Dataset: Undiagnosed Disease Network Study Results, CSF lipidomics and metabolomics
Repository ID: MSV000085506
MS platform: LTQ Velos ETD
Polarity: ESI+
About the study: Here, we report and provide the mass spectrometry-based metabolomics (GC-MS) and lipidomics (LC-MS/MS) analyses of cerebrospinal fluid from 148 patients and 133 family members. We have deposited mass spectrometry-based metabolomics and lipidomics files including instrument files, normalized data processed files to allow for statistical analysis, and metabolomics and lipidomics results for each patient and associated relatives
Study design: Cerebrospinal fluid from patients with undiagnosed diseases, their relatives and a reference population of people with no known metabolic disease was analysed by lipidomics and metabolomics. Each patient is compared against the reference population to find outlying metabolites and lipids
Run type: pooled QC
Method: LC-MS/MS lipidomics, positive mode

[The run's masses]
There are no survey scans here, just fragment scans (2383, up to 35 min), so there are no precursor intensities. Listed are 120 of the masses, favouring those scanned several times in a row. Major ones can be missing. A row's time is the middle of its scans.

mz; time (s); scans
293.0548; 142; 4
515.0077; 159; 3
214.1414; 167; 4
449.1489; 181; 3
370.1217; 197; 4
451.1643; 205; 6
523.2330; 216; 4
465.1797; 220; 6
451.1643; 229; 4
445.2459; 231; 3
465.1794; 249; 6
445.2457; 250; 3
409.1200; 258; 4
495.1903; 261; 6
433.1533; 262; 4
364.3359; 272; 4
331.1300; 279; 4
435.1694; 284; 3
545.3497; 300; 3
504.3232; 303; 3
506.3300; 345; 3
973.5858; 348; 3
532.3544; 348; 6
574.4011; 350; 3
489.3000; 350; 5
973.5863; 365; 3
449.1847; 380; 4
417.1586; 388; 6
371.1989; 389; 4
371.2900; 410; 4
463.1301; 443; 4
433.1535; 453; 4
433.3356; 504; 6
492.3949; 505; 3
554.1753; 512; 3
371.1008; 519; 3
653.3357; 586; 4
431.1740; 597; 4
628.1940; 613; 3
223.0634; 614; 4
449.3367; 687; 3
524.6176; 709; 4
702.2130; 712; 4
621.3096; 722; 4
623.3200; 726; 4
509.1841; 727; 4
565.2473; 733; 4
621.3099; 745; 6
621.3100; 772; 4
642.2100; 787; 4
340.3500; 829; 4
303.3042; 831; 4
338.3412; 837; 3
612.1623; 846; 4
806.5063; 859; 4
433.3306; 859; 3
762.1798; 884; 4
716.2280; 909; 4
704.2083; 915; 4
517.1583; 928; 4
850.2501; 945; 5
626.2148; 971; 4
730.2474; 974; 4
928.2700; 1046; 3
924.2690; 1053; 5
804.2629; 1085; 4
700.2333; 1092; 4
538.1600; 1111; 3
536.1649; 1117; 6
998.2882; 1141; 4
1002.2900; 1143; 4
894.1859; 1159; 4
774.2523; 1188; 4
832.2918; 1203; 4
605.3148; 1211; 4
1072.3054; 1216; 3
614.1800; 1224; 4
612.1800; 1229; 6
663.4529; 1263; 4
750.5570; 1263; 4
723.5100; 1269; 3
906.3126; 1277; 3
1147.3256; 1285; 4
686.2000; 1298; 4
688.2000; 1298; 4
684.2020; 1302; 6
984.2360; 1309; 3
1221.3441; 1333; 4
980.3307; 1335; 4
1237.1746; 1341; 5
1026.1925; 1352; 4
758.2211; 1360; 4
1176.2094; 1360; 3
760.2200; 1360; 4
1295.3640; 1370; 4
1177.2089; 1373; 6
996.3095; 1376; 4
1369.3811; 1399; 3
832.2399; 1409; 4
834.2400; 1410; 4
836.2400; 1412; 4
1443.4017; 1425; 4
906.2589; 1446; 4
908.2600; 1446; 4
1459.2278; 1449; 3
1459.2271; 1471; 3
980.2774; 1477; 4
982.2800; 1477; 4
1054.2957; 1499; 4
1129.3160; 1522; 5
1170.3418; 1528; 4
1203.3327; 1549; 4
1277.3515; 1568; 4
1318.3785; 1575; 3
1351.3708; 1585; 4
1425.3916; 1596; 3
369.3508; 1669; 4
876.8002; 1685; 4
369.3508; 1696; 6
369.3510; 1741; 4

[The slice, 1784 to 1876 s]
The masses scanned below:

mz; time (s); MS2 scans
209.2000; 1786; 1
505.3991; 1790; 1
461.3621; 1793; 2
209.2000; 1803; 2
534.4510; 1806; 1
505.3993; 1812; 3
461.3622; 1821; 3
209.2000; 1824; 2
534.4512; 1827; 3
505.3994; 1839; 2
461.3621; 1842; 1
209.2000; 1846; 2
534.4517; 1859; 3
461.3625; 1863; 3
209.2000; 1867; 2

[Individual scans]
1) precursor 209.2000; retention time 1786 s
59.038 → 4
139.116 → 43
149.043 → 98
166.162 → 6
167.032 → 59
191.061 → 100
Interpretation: Likely siloxane background ion. This scan alone may not settle the call. (p = 0.93)

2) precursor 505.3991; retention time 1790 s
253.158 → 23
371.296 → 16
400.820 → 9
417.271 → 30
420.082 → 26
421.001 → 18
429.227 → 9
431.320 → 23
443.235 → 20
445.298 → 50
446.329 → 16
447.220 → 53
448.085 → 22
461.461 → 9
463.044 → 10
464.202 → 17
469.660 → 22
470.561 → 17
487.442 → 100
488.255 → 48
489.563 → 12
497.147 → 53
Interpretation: Best ion formula, uncertain: C30H53N2O4+. This scan alone may not settle the call.

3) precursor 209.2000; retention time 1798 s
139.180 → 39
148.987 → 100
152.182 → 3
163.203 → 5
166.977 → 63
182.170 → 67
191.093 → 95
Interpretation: Best ion formula, uncertain: C13H25N2+. This scan alone may not settle the call. Much of the strong signal is not assigned to this ion.

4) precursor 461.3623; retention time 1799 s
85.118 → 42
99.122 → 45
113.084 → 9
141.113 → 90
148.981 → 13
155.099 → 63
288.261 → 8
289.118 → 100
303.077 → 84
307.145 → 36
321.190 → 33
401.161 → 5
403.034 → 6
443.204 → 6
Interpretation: Best ion formula, uncertain: C29H49O4+. This ion alone may not settle the call. Much of the strong signal is not assigned to this ion.

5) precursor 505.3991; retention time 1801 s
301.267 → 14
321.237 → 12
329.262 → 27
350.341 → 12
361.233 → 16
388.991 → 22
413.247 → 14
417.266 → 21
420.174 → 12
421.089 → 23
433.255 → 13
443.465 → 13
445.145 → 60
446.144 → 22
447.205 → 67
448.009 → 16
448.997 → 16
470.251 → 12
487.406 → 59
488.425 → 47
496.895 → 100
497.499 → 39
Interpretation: Best ion formula, uncertain: C30H53N2O4+. This scan alone may not settle the call. Much of the strong signal is not assigned to this ion.

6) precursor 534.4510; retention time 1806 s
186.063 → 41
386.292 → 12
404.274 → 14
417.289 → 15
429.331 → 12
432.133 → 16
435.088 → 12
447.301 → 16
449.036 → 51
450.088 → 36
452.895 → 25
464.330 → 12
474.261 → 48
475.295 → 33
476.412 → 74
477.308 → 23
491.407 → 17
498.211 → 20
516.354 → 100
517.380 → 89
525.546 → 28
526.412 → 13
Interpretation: Best ion formula, uncertain: C33H60NO4+. This scan alone may not settle the call.

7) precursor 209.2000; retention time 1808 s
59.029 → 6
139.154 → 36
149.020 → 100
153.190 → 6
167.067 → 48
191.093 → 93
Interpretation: Likely siloxane background ion. This scan alone may not settle the call. (p = 0.93)

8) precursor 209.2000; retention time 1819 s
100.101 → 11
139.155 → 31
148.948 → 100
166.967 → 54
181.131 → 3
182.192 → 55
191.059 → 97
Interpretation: Likely siloxane background ion. This scan alone may not settle the call. (p = 0.93)

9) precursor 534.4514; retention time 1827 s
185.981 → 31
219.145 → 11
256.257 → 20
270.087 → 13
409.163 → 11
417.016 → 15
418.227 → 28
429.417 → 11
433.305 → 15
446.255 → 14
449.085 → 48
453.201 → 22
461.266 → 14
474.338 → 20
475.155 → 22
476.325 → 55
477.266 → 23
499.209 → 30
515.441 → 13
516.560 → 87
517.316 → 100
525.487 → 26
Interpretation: Best ion formula, uncertain: C33H60NO4+. This scan alone may not settle the call.

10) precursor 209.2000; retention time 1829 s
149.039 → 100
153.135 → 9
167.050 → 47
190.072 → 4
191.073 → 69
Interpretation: Likely siloxane background ion. This scan alone may not settle the call. (p = 0.93)

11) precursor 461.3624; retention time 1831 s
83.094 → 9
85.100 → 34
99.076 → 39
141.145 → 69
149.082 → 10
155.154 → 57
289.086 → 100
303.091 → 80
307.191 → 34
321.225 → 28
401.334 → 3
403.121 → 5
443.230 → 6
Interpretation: Best ion formula, uncertain: C29H49O4+. This ion alone may not settle the call. Much of the strong signal is not assigned to this ion.

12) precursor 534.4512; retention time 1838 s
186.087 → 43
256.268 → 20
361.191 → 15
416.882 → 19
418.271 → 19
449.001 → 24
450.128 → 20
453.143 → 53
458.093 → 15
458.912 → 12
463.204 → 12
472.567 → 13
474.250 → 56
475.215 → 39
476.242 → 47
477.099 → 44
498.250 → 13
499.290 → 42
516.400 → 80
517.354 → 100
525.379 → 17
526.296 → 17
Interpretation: Best ion formula, uncertain: C33H60NO4+. This scan alone may not settle the call. Much of the strong signal is not assigned to this ion.

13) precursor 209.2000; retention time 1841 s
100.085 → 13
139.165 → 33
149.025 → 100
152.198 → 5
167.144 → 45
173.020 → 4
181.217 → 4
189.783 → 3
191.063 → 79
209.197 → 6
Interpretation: Likely siloxane background ion. This scan alone may not settle the call. (p = 0.93)

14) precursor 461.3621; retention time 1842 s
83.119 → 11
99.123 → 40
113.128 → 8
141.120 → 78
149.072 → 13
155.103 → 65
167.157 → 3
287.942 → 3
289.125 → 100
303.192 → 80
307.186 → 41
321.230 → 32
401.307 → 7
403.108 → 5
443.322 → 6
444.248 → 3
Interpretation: Best ion formula, uncertain: C29H49O4+. This ion alone may not settle the call. Much of the strong signal is not assigned to this ion.

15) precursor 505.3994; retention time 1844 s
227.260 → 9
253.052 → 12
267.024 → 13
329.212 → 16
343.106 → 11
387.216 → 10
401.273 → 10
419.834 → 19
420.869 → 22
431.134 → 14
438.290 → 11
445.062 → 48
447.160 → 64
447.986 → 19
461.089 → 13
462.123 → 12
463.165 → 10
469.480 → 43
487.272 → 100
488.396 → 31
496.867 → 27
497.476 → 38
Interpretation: Best ion formula, uncertain: C30H53N2O4+. This scan alone may not settle the call. Much of the strong signal is not assigned to this ion.

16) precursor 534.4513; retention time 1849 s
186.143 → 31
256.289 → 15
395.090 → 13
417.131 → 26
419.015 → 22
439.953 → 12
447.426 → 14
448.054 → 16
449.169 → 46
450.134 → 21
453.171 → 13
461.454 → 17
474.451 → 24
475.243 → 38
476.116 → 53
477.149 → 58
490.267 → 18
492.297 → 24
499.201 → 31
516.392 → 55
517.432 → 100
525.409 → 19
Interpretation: Best ion formula, uncertain: C33H60NO4+. This scan alone may not settle the call.

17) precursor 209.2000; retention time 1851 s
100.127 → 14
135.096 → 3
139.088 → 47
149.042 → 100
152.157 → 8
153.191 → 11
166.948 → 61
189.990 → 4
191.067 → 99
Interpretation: Likely siloxane background ion. This scan alone may not settle the call. (p = 0.90)

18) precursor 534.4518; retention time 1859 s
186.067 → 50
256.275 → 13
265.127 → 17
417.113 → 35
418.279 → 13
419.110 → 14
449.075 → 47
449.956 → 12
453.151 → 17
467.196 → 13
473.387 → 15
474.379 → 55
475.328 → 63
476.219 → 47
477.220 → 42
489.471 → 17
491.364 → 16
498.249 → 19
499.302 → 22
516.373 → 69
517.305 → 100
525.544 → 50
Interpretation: Best ion formula, uncertain: C33H60NO4+. This scan alone may not settle the call. Much of the strong signal is not assigned to this ion.

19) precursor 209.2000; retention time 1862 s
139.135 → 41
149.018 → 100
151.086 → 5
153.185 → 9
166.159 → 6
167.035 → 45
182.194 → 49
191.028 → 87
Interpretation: Likely siloxane background ion. This scan alone may not settle the call. (p = 0.88)

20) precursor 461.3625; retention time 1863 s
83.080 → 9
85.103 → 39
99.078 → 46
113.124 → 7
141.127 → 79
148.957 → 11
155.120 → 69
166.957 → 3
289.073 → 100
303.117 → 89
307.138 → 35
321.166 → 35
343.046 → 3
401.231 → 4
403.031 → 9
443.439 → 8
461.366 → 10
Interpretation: Best ion formula, uncertain: C29H49O4+. This ion alone may not settle the call. Much of the strong signal is not assigned to this ion.

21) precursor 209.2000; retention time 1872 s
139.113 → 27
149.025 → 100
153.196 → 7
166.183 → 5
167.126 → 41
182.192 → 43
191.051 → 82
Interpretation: Likely siloxane background ion. This scan alone may not settle the call. (p = 0.88)

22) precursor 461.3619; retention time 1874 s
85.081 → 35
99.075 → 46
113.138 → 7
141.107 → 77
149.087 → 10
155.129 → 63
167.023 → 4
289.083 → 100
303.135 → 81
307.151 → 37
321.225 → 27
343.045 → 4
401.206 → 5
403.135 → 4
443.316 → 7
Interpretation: Best ion formula, uncertain: C29H49O4+. This ion alone may not settle the call. Much of the strong signal is not assigned to this ion.

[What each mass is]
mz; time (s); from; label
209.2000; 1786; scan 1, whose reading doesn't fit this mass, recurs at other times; no label (perhaps background, or a peak's tail)
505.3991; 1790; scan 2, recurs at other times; tentatively C30H53N2O4+ (perhaps background, or a peak's tail)
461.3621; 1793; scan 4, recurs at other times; tentatively C29H49O4+ (the spectrum may be mixed) (perhaps background, or a peak's tail)
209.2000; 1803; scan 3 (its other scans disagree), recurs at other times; tentatively C13H25N2+ (the spectrum may be mixed) (perhaps background, or a peak's tail)
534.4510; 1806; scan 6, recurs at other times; tentatively C33H60NO4+ (perhaps background, or a peak's tail)
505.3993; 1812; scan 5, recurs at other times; tentatively C30H53N2O4+ (the spectrum may be mixed) (perhaps background, or a peak's tail)
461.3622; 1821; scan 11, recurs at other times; tentatively C29H49O4+ (the spectrum may be mixed) (perhaps background, or a peak's tail)
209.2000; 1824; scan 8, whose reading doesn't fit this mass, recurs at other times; no label (perhaps background, or a peak's tail)
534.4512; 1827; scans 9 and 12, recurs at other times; tentatively C33H60NO4+ (perhaps background, or a peak's tail)
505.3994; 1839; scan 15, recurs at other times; tentatively C30H53N2O4+ (the spectrum may be mixed) (perhaps background, or a peak's tail)
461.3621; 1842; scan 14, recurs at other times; tentatively C29H49O4+ (the spectrum may be mixed) (perhaps background, or a peak's tail)
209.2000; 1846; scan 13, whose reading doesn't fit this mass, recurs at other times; no label (perhaps background, or a peak's tail)
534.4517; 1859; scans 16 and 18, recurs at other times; tentatively C33H60NO4+ (perhaps background, or a peak's tail)
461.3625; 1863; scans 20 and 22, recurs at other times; tentatively C29H49O4+ (the spectrum may be mixed) (perhaps background, or a peak's tail)
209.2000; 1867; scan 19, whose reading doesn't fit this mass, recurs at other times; no label (perhaps background, or a peak's tail)